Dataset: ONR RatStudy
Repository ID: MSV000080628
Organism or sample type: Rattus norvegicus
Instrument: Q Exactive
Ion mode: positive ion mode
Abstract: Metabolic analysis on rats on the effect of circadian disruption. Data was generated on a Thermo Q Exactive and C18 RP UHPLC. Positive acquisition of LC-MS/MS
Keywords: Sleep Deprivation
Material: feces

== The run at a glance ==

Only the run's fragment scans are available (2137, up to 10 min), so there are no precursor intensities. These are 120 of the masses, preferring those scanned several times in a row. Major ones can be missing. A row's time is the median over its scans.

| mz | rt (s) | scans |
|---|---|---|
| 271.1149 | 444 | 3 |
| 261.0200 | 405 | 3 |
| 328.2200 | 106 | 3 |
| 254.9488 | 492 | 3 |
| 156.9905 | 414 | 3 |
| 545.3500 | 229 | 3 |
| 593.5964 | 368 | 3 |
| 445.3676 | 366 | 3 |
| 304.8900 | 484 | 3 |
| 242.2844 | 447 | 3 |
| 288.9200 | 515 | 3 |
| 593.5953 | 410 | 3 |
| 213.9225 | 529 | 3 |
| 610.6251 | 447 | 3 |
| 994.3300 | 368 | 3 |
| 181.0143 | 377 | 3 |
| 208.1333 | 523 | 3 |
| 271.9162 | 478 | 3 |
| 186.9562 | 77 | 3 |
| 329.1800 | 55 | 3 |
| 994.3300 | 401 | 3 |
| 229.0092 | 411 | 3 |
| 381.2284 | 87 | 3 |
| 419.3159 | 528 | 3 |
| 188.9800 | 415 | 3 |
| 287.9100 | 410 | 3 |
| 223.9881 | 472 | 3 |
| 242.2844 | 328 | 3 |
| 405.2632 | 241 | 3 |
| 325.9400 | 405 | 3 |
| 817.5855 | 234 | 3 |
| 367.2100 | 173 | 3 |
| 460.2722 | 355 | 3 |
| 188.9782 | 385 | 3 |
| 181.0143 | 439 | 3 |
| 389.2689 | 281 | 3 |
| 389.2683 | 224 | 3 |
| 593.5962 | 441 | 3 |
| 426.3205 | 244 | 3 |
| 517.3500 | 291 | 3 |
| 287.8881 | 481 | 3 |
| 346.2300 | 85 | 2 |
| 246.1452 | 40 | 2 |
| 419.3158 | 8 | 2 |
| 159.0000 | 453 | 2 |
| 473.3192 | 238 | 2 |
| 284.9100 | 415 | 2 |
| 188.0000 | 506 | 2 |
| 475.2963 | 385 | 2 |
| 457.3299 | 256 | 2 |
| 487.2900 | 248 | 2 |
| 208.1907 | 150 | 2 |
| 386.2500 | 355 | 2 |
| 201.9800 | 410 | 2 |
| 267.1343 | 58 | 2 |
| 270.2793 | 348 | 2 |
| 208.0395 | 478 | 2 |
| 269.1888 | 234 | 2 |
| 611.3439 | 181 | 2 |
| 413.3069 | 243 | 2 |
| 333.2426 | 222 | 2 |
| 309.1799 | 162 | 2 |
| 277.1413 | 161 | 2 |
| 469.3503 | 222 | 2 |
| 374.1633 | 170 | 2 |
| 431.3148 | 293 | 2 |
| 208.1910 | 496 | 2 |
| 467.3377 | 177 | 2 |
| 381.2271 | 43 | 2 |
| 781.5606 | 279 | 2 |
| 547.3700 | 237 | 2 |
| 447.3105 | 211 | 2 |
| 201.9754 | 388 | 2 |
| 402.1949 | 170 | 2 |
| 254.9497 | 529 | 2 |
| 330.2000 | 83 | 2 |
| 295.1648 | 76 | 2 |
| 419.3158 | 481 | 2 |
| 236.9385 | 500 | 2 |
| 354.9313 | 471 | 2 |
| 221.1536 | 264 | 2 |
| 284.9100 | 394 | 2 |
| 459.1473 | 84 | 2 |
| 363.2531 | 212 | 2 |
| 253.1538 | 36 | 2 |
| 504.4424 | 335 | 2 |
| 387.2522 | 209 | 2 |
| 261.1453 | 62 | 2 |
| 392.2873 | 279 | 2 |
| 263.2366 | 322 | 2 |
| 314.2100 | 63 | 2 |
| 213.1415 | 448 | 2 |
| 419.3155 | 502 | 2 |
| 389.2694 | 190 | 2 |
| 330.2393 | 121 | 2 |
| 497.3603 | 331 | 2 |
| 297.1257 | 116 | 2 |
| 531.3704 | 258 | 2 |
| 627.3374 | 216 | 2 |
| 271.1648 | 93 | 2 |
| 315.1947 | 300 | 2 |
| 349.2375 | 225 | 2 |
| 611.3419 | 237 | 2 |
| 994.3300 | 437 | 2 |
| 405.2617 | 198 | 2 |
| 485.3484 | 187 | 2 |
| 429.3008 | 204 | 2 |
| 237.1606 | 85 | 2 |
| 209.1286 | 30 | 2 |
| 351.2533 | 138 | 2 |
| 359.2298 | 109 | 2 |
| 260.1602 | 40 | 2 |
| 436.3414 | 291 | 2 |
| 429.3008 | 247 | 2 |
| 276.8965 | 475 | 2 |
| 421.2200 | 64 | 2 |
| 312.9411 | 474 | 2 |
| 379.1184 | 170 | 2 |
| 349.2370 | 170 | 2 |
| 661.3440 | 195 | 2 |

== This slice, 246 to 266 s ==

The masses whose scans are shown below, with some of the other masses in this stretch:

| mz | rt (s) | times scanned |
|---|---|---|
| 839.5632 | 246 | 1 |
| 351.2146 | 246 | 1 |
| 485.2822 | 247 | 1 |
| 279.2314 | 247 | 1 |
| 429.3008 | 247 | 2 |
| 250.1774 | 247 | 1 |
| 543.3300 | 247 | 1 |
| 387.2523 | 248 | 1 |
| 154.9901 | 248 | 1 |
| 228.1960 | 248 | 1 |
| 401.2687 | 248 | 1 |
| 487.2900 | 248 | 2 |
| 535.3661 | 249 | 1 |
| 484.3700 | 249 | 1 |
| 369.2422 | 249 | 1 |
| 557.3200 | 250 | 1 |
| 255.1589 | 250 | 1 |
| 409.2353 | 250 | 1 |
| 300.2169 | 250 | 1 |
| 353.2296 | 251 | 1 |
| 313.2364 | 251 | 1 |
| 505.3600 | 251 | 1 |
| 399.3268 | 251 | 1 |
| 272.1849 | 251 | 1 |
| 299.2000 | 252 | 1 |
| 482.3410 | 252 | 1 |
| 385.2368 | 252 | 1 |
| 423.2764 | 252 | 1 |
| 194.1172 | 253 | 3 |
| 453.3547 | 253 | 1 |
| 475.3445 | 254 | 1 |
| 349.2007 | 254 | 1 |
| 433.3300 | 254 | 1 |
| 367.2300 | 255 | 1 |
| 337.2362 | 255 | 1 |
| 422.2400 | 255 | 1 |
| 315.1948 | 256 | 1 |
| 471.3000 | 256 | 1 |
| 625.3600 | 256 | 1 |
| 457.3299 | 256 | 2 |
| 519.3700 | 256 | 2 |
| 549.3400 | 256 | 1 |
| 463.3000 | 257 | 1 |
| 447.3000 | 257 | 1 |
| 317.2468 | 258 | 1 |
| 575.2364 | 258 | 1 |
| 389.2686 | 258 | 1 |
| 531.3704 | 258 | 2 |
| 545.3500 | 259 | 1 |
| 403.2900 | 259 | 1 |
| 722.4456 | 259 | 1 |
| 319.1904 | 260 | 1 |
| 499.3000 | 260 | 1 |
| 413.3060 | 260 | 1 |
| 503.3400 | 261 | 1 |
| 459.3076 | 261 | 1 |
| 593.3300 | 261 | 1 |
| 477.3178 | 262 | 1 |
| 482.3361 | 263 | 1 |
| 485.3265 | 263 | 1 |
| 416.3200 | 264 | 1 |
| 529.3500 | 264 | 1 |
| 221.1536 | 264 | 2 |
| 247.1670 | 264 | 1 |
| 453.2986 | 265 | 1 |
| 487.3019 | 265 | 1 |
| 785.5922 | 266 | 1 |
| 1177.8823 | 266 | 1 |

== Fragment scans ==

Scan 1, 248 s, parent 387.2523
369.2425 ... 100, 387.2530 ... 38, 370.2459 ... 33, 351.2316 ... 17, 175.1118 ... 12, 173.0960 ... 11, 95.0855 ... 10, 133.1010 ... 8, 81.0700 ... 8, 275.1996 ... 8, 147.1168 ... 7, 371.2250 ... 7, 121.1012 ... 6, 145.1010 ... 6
Likely formula C24H34O4 ([M+H]+, ion C24H35O4+). Class: Steroids and steroid derivatives.
Assigned peaks: 387.2530: C24H35O4+ (precursor) | 369.2425: C24H33O3+ loss of H2O | 351.2316: C24H31O2+ loss of 2 H2O | 275.1996: C18H27O2+ | 175.1118: C12H15O+ | 173.0960: C12H13O+ | 147.1168: C11H15+ | 145.1010: C11H13+ | 133.1010: C10H13+ | 121.1012: C9H13+ | 95.0855: C7H11+ | 81.0700: C6H9+

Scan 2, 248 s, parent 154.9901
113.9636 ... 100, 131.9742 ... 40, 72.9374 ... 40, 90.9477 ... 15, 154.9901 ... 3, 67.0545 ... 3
Likely inorganic or metal-containing ion.

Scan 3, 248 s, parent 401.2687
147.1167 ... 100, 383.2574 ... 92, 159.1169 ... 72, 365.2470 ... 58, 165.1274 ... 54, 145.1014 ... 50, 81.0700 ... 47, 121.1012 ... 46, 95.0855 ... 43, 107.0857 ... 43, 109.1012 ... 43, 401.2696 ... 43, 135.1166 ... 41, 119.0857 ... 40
Level 3: related to the [M+H]+ ion of 9-acetyl-17-hydroxy-10,14-dimethyl-20-oxahexacyclo[11.9.0.0<2,10>.0<4,9>.0<14, 19>.0<19,21>]docosane, CC(=O)C12CCCCC1CC1C3CC4OC45CC(O)CCC5(C)C3CCC12C, with +O -H2 (+13.9793 Da). 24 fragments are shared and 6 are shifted. So [M+H]+ of C25H36O4. The scaffold is a hypothesis.
Assigned peaks: 401.2696: C25H37O4+ (precursor) | 383.2574: C25H35O3+ loss of H2O | 365.2470: C25H33O2+ loss of 2 H2O | 159.1169: C12H15+ | 147.1167: C11H15+ | 145.1014: C11H13+ | 135.1166: C10H15+ | 121.1012: C9H13+ | 119.0857: C9H11+ | 109.1012: C8H13+ | 107.0857: C8H11+ | 95.0855: C7H11+ | 81.0700: C6H9+

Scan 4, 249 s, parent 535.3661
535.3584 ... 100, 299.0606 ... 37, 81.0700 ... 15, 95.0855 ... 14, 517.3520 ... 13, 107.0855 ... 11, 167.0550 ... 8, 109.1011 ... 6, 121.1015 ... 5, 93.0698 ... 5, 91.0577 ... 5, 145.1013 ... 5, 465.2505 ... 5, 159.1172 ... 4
Small ions: 159.1172 C12H15+, 145.1013 C11H13+, 121.1015 C9H13+, 109.1011 C8H13+, 107.0855 C8H11+, 95.0855 C7H11+, 93.0698 C7H9+, 81.0700 C6H9+.

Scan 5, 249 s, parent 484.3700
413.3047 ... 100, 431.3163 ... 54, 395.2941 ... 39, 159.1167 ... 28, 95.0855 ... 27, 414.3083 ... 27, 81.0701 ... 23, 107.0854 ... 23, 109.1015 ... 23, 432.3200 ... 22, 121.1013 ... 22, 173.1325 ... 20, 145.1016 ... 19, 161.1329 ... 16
Small ions: 173.1325 C13H17+, 161.1329 C12H17+, 159.1167 C12H15+, 145.1016 C11H13+, 121.1013 C9H13+, 109.1015 C8H13+, 107.0854 C8H11+, 95.0855 C7H11+, 81.0701 C6H9+.

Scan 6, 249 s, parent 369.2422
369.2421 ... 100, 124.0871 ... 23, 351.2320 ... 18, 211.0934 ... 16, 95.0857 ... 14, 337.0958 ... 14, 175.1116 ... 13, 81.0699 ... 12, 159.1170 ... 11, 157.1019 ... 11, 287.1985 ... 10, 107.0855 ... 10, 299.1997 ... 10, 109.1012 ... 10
Appears at about the same time as scan 1, and the two masses fit one molecule, C24H34O4, as [M+H]+ there and [M+H-H2O]+ here. That would make the ion C24H33O3+.
Assigned peaks: 369.2421: C24H33O3+ (precursor) | 351.2320: C24H31O2+ loss of H2O | 299.1997: C20H27O2+ loss of C4H6O | 175.1116: C12H15O+ | 159.1170: C12H15+ | 157.1019: C12H13+ | 109.1012: C8H13+ | 107.0855: C8H11+ | 95.0857: C7H11+ | 81.0699: C6H9+

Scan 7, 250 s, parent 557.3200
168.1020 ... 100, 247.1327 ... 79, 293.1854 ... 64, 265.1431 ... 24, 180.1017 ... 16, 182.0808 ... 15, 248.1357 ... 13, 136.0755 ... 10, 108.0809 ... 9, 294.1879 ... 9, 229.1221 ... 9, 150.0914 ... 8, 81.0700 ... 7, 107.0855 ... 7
Small ions: 108.0809 C7H10N+, 107.0855 C8H11+, 81.0700 C6H9+.

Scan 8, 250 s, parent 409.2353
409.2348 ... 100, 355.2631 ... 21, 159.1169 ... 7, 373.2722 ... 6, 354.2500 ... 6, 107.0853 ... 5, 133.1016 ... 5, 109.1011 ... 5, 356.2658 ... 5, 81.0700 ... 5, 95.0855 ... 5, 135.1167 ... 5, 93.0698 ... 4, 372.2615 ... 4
Appears at about the same time as scan 1, and the two masses fit one molecule, C24H34O4, as [M+H]+ there and [M+Na]+ here. So this ion is probably C24H34NaO4+.
Assigned peaks: 409.2348: C24H34NaO4+ (precursor) | 159.1169: C12H15+ | 135.1167: C10H15+ | 133.1016: C10H13+ | 109.1011: C8H13+ | 107.0853: C8H11+ | 95.0855: C7H11+ | 93.0698: C7H9+ | 81.0700: C6H9+

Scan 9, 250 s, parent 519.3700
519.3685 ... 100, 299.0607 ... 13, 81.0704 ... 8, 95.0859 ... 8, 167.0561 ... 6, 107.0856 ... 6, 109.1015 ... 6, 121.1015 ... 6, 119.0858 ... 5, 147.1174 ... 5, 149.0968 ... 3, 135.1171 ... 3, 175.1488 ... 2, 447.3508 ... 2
Small ions: 149.0968 C10H13O+, 147.1174 C11H15+, 135.1171 C10H15+, 121.1015 C9H13+, 119.0858 C9H11+, 109.1015 C8H13+, 107.0856 C8H11+, 95.0859 C7H11+, 81.0704 C6H9+.

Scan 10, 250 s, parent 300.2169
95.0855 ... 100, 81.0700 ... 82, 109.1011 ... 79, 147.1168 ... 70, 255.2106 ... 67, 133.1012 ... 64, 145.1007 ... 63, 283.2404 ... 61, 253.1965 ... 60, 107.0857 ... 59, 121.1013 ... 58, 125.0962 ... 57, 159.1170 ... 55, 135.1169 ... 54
Best ion formula, uncertain: C16H30NO4+.
Assigned peaks: 159.1170: C12H15+ | 147.1168: C11H15+ | 145.1007: C11H13+ | 135.1169: C10H15+ | 133.1012: C10H13+ | 125.0962: C8H13O+ | 121.1013: C9H13+ | 109.1011: C8H13+ | 107.0857: C8H11+ | 95.0855: C7H11+ | 81.0700: C6H9+

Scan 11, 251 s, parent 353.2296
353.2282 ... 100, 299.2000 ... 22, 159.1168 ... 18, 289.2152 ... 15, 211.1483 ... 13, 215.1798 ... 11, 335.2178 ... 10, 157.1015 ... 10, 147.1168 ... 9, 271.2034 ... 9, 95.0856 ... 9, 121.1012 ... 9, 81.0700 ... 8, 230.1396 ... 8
Precursor loses H2O to 335.2178, CH2O2 + H2O to 289.2152. Small ions: 159.1168 C12H15+, 157.1015 C12H13+, 147.1168 C11H15+, 121.1012 C9H13+, 95.0856 C7H11+, 81.0700 C6H9+.

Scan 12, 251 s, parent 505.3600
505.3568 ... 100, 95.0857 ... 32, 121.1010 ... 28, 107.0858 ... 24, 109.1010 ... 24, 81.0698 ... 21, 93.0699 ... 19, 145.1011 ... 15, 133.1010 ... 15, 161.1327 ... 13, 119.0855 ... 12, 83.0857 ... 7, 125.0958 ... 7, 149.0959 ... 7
Small ions: 161.1327 C12H17+, 145.1011 C11H13+, 133.1010 C10H13+, 121.1010 C9H13+, 119.0855 C9H11+, 109.1010 C8H13+, 107.0858 C8H11+, 95.0857 C7H11+, 93.0699 C7H9+, 83.0857 C6H11+, 81.0698 C6H9+.

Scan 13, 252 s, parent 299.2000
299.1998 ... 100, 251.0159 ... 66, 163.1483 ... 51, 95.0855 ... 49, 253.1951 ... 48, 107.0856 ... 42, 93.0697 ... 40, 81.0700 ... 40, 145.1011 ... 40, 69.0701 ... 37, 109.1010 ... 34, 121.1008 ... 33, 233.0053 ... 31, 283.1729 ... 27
The ion is C20H27O2+.
Assigned peaks: 299.1998: C20H27O2+ (precursor) | 253.1951: C19H25+ loss of CH2O2 | 163.1483: C12H19+ | 145.1011: C11H13+ | 121.1008: C9H13+ | 109.1010: C8H13+ | 107.0856: C8H11+ | 95.0855: C7H11+ | 93.0697: C7H9+ | 81.0700: C6H9+ | 69.0701: C5H9+

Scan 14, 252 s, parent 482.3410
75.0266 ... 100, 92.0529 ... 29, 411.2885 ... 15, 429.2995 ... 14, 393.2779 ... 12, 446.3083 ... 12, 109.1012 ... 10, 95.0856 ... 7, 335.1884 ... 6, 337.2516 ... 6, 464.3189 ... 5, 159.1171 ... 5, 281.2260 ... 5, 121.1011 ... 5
Small ions: 159.1171 C12H15+, 109.1012 C8H13+, 95.0856 C7H11+.

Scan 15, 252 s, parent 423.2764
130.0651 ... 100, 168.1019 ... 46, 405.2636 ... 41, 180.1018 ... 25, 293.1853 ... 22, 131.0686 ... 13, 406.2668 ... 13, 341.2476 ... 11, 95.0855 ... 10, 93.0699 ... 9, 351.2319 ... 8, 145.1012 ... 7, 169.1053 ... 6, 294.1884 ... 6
Best ion formula, uncertain: C24H39O6+. A better scan would help confirm this. Much of the strong signal is not assigned to this ion.

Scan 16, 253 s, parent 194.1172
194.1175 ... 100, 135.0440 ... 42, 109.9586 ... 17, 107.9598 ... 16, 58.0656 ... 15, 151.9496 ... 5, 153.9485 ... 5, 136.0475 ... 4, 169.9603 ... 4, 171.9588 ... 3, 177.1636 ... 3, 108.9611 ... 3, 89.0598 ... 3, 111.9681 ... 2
Likely formula C11H15NO2 ([M+H]+, ion C11H16NO2+). Class: Benzene and substituted derivatives.
Assigned peaks: 194.1175: C11H16NO2+ (precursor) | 135.0440: C8H7O2+ loss of C3H9N | 58.0656: C3H8N+

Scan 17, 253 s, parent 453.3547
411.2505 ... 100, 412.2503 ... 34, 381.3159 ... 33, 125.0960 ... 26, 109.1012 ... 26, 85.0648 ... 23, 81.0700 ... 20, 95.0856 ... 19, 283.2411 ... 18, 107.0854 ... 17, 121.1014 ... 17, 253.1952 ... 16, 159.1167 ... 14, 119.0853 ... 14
Likely formula C27H48O5 ([M+H]+, ion C27H49O5+).
Assigned peaks: 381.3159: C27H41O+ | 159.1167: C12H15+ | 125.0960: C8H13O+ | 121.1014: C9H13+ | 119.0853: C9H11+ | 109.1012: C8H13+ | 107.0854: C8H11+ | 95.0856: C7H11+ | 85.0648: C5H9O+ | 81.0700: C6H9+

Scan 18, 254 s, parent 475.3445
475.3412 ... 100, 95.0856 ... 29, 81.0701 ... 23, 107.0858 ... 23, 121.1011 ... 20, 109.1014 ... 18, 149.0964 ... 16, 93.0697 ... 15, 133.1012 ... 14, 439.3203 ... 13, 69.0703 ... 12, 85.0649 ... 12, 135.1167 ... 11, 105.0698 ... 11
Likely formula C29H46O5 ([M+H]+, ion C29H47O5+). A better scan would help confirm this.
Assigned peaks: 475.3412: C29H47O5+ (precursor) | 439.3203: C29H43O3+ loss of 2 H2O | 149.0964: C10H13O+ | 135.1167: C10H15+ | 133.1012: C10H13+ | 121.1011: C9H13+ | 109.1014: C8H13+ | 107.0858: C8H11+ | 105.0698: C8H9+ | 95.0856: C7H11+ | 93.0697: C7H9+ | 85.0649: C5H9O+ | 81.0701: C6H9+ | 69.0703: C5H9+
Structure candidates for C29H46O5 [M+H]+, most likely first: 16-Desacetylfusidic acid, CC(C)=CCCC(C(=O)O)=C1C(O)CC2(C)C1CC(O)C1C3(C)CCC(O)C(C)C3CCC12C, p=15% | something else, p=85%

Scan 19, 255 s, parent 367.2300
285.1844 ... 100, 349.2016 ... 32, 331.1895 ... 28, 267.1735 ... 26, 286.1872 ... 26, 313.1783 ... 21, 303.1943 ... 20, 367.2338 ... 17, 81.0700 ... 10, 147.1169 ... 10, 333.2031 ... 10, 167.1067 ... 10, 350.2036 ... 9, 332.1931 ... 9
Best ion formula, uncertain: C20H32NO5+. The selected precursor is its M+1 isotope peak.

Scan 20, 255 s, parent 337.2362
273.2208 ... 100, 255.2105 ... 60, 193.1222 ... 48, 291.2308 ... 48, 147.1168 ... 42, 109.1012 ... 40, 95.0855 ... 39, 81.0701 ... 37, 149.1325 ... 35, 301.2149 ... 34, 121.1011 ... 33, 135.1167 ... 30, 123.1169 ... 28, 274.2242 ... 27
Level 3: related to the [M+H]+ ion of a known compound, C=CC1(C)CC(O)C2(CCC3C(C)(C(=O)O)CCCC3(C)C2=O)C1, with +H2 (+2.0157 Da). 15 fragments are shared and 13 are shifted. Likely C20H32O4, observed as [M+H]+. The scaffold is a hypothesis.
Assigned peaks: 301.2149: C20H29O2+ loss of 2 H2O | 291.2308: C19H31O2+ loss of CH2O2 | 273.2208: C19H29O+ loss of CH2O2 + H2O | 255.2105: C19H27+ | 193.1222: C12H17O2+ | 149.1325: C11H17+ | 147.1168: C11H15+ | 135.1167: C10H15+ | 123.1169: C9H15+ | 121.1011: C9H13+ | 109.1012: C8H13+

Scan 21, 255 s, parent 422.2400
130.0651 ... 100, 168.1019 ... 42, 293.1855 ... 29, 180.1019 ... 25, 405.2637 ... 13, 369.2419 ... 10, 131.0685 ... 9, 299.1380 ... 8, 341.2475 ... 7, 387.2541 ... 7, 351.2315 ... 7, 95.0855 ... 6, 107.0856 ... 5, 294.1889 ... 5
Likely formula C25H31N3O3 ([M+H]+, ion C25H32N3O3+).
Assigned peaks: 369.2419: C22H31N3O2+• | 351.2315: C24H31O2+ loss of CHN3O | 299.1380: C17H19N2O3+ | 293.1855: C16H25N2O3+ | 180.1019: C10H14NO2+ | 168.1019: C9H14NO2+ | 130.0651: C9H8N+ | 107.0856: C8H11+ | 95.0855: C7H11+

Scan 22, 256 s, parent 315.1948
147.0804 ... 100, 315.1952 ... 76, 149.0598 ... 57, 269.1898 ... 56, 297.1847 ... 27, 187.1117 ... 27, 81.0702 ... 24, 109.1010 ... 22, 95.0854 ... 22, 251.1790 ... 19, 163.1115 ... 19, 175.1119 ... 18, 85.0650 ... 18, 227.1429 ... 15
Tentatively CC(C)c1ccc2c(c1)C(=O)CC1C(C)(C(=O)O)CCCC21C or a related isomer (C20H26O3, [M+H]+).
Assigned peaks: 315.1952: C20H27O3+ (precursor) | 297.1847: C20H25O2+ loss of H2O | 269.1898: C19H25O+ loss of CH2O2 | 251.1790: C19H23+ loss of CH2O2 + H2O | 227.1429: C16H19O+ loss of C4H8O2 | 187.1117: C13H15O+ | 175.1119: C12H15O+ | 163.1115: C11H15O+ | 149.0598: C9H9O2+ | 147.0804: C10H11O+ | 109.1010: C8H13+ | 95.0854: C7H11+ | 85.0650: C5H9O+ | 81.0702: C6H9+
Structure candidates for C20H26O3 [M+H]+, most likely first: CC(C)c1ccc2c(c1)C(=O)CC1C(C)(C(=O)O)CCCC21C, p=34% | CC(C)c1ccc2c(c1)C(=O)CC1C(C)(OC=O)CCCC21C, p=7% | 12-Oxograndiflorenic acid, C=C1CC23CCC4C(C)(C(=O)O)CCCC4(C)C2=CC(=O)C1C3, p=5% | something else, p=54%

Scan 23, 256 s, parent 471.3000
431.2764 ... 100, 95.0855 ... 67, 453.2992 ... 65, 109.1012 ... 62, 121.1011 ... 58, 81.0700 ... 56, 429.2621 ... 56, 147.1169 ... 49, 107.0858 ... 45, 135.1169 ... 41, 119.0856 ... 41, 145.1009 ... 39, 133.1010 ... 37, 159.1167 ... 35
Small ions: 159.1167 C12H15+, 147.1169 C11H15+, 145.1009 C11H13+, 135.1169 C10H15+, 133.1010 C10H13+, 121.1011 C9H13+, 119.0856 C9H11+, 109.1012 C8H13+, 107.0858 C8H11+, 95.0855 C7H11+, 81.0700 C6H9+.

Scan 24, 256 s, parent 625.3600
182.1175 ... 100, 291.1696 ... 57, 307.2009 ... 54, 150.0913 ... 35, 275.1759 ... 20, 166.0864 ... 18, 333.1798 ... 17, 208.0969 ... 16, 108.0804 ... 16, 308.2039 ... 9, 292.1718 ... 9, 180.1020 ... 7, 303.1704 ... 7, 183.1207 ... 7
Best ion formula, uncertain: C34H49N4O7+.
Assigned peaks: 333.1798: C18H25N2O4+ | 307.2009: C17H27N2O3+ | 303.1704: C17H23N2O3+ | 291.1696: C16H23N2O3+ | 275.1759: C16H23N2O2+ | 208.0969: C11H14NO3+ | 182.1175: C10H16NO2+ | 180.1020: C10H14NO2+ | 166.0864: C9H12NO2+ | 150.0913: C9H12NO+ | 108.0804: C7H10N+

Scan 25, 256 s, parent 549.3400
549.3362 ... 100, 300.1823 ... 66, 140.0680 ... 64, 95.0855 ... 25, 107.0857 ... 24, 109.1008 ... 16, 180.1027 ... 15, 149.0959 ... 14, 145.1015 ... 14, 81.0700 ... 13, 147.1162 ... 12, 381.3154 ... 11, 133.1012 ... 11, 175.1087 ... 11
Small ions: 147.1162 C11H15+, 145.1015 C11H13+, 133.1012 C10H13+, 109.1008 C8H13+, 107.0857 C8H11+, 95.0855 C7H11+, 81.0700 C6H9+.

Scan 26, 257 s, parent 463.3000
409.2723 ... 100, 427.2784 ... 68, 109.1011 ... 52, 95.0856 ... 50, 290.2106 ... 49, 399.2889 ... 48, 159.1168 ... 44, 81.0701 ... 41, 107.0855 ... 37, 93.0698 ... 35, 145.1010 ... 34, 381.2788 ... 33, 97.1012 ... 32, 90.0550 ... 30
Formula candidates: C22H43N2O8+, score 0.29. Precursor loses 2 H2O to 427.2784. Small ions: 159.1168 C12H15+, 145.1010 C11H13+, 109.1011 C8H13+, 107.0855 C8H11+, 97.1012 C7H13+, 95.0856 C7H11+, 93.0698 C7H9+, 90.0550 C3H8NO2+, 81.0701 C6H9+.

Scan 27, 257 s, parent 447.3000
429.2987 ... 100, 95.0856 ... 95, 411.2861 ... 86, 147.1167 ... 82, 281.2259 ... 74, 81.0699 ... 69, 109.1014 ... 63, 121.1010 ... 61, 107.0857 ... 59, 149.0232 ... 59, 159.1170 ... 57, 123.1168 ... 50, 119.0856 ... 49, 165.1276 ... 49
Small ions: 159.1170 C12H15+, 147.1167 C11H15+, 123.1168 C9H15+, 121.1010 C9H13+, 119.0856 C9H11+, 109.1014 C8H13+, 107.0857 C8H11+, 95.0856 C7H11+, 81.0699 C6H9+.

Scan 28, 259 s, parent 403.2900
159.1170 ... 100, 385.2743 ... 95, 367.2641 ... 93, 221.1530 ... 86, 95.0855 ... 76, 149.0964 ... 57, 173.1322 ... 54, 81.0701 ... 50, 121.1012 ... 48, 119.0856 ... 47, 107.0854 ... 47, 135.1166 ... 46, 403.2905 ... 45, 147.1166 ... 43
Small ions: 173.1322 C13H17+, 159.1170 C12H15+, 147.1166 C11H15+, 135.1166 C10H15+, 121.1012 C9H13+, 119.0856 C9H11+, 107.0854 C8H11+, 95.0855 C7H11+, 81.0701 C6H9+.

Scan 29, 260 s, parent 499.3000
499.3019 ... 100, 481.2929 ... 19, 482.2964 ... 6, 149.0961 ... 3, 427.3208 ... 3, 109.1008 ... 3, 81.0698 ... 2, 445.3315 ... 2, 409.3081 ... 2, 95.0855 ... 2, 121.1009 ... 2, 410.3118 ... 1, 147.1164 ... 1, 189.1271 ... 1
Likely formula C28H44O6 ([M+Na]+, ion C28H44NaO6+).
Assigned peaks: 499.3019: C28H44NaO6+ (precursor) | 481.2929: C28H42NaO5+ loss of H2O | 189.1271: C13H17O+ | 149.0961: C10H13O+ | 147.1164: C11H15+ | 121.1009: C9H13+ | 109.1008: C8H13+ | 95.0855: C7H11+ | 81.0698: C6H9+

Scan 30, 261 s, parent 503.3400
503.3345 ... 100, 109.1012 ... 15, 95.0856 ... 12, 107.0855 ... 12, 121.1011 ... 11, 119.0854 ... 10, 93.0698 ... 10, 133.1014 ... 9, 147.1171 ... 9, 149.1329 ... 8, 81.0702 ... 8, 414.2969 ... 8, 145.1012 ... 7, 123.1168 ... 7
The ion is C30H47O6+.
Assigned peaks: 503.3345: C30H47O6+ (precursor) | 149.1329: C11H17+ | 147.1171: C11H15+ | 145.1012: C11H13+ | 133.1014: C10H13+ | 123.1168: C9H15+ | 121.1011: C9H13+ | 119.0854: C9H11+ | 109.1012: C8H13+ | 107.0855: C8H11+ | 95.0856: C7H11+ | 93.0698: C7H9+ | 81.0702: C6H9+

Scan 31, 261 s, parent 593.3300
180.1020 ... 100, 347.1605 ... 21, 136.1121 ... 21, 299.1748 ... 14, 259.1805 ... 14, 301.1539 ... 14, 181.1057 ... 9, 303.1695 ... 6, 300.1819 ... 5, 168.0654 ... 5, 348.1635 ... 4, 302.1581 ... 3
[M+H]+ of C33H44N4O6; best candidate, uncertain: Urobilinogen, CCC1=C(C)C(Cc2[nH]c(Cc3[nH]c(CC4NC(=O)C(C)=C4CC)c(C)c3CCC(=O)O)c(CCC(=O)O)c2C)NC1=O.
Assigned peaks: 347.1605: C18H23N2O5+ | 303.1695: C17H23N2O3+ | 301.1539: C17H21N2O3+ | 300.1819: C15H26NO5+ | 299.1748: C18H23N2O2+ | 259.1805: C16H23N2O+ | 180.1020: C10H14NO2+ | 168.0654: C8H10NO3+ | 136.1121: C9H14N+
Structure candidates for C33H44N4O6 [M+H]+, most likely first: Urobilinogen, CCC1=C(C)C(Cc2[nH]c(Cc3[nH]c(CC4NC(=O)C(C)=C4CC)c(C)c3CCC(=O)O)c(CCC(=O)O)c2C)NC1=O, p=61% | CCC1=C(C)C(Cc2[nH]c(Cc3[nH]c(CC4NC(=O)C(CC)=C4C)c(C)c3CCC(=O)O)c(CCC(=O)O)c2C)NC1=O, p=8% | something else, p=31%

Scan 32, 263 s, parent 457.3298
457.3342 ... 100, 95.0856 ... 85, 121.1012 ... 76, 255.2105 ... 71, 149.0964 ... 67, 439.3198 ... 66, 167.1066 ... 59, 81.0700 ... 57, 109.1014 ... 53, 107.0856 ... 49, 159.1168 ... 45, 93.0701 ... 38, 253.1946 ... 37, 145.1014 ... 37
Best ion formula, uncertain: C29H45O4+. This ion alone may not settle the call.
Assigned peaks: 457.3342: C29H45O4+ (precursor) | 439.3198: C29H43O3+ loss of H2O | 255.2105: C19H27+ | 253.1946: C19H25+ | 167.1066: C10H15O2+ | 159.1168: C12H15+ | 149.0964: C10H13O+ | 145.1014: C11H13+ | 121.1012: C9H13+ | 109.1014: C8H13+ | 107.0856: C8H11+ | 95.0856: C7H11+ | 93.0701: C7H9+ | 81.0700: C6H9+

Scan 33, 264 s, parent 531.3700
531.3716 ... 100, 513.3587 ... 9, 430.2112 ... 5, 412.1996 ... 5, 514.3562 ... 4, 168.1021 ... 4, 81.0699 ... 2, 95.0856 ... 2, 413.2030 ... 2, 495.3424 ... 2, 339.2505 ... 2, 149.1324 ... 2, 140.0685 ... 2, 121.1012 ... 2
Precursor loses H2O to 513.3587. Small ions: 149.1324 C11H17+, 121.1012 C9H13+, 95.0856 C7H11+, 81.0699 C6H9+.

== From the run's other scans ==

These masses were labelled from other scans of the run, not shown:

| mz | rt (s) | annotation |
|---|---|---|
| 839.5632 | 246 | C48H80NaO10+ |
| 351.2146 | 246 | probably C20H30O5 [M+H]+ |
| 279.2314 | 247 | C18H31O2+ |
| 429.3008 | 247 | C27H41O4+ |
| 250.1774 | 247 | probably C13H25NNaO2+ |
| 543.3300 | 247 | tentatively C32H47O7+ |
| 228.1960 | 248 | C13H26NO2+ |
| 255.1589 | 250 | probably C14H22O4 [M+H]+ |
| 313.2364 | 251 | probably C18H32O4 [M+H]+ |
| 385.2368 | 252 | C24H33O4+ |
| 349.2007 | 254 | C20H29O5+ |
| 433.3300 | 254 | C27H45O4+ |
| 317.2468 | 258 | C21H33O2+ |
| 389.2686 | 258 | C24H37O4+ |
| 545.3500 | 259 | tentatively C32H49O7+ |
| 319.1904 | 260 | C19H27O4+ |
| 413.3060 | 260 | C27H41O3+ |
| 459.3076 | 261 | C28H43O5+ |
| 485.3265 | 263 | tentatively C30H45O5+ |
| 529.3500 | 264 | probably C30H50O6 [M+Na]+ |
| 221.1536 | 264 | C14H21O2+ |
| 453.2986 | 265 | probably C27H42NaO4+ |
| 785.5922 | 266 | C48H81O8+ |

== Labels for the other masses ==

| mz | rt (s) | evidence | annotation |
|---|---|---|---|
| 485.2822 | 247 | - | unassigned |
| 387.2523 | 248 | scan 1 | probably C24H34O4 [M+H]+ |
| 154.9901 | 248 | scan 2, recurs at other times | probably an inorganic or metal-containing ion (perhaps background, or a peak's tail) |
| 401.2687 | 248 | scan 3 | probably C25H36O4 [M+H]+ |
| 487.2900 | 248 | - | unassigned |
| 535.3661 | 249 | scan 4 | unassigned |
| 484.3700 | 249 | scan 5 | unassigned |
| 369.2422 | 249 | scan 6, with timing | probably [M+H-H2O]+ of the molecule that gives 387.2523 (C24H34O4) |
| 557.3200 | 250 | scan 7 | unassigned |
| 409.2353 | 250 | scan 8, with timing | probably [M+Na]+ of the molecule that gives 387.2523 (C24H34O4) |
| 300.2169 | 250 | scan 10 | tentatively C16H30NO4+ |
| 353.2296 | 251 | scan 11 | unassigned |
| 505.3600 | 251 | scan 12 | unassigned |
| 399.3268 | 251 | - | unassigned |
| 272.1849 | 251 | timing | probably [M+NH4]+ of the molecule that gives 255.1589 (C14H22O4) |
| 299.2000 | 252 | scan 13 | C20H27O2+ |
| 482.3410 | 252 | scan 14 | unassigned |
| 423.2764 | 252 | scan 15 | tentatively C24H39O6+ (the spectrum may be mixed) |
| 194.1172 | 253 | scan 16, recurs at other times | probably C11H15NO2 [M+H]+ (perhaps background, or a peak's tail) |
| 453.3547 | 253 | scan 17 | probably C27H48O5 [M+H]+ |
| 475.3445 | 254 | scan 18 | probably C29H46O5 [M+H]+ |
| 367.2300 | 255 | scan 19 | perhaps an isotope peak of C20H32NO5+ |
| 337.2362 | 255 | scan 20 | probably C20H32O4 [M+H]+ |
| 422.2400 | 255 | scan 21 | probably C25H31N3O3 [M+H]+ |
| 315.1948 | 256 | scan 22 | tentatively CC(C)c1ccc2c(c1)C(=O)CC1C(C)(C(=O)O)CCCC21C or an isomer, C20H26O3 [M+H]+ |
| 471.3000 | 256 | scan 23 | unassigned |
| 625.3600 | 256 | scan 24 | tentatively C34H49N4O7+ |
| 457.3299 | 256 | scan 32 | tentatively C29H45O4+ |
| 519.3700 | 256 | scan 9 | unassigned |
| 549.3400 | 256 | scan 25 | unassigned |
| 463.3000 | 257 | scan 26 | unassigned |
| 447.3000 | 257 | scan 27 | unassigned |
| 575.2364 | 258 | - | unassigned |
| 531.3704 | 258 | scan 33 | unassigned |
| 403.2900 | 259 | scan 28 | unassigned |
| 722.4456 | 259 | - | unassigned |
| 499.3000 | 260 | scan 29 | probably C28H44O6 [M+Na]+ |
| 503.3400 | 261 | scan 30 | C30H47O6+ |
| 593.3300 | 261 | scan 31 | tentatively Urobilinogen, C33H44N4O6 [M+H]+ |
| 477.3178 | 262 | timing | probably [M+H]+ of the molecule that gives 499.3000 (C28H44O6) |
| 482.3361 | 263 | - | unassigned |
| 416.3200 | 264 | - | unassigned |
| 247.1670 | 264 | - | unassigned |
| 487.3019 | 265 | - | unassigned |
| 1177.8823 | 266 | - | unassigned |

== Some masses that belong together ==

- At 248 s, 3 masses probably come from one molecule, C24H34O4: 387.2523 [M+H]+, 409.2353 [M+Na]+ and 369.2422 [M+H-H2O]+.
- At 250 s, 2 masses probably come from one molecule, C14H22O4: 255.1589 [M+H]+ and 272.1849 [M+NH4]+.
- At 260 s, 2 masses probably come from one molecule, C28H44O6: 499.3000 [M+Na]+ and 477.3178 [M+H]+.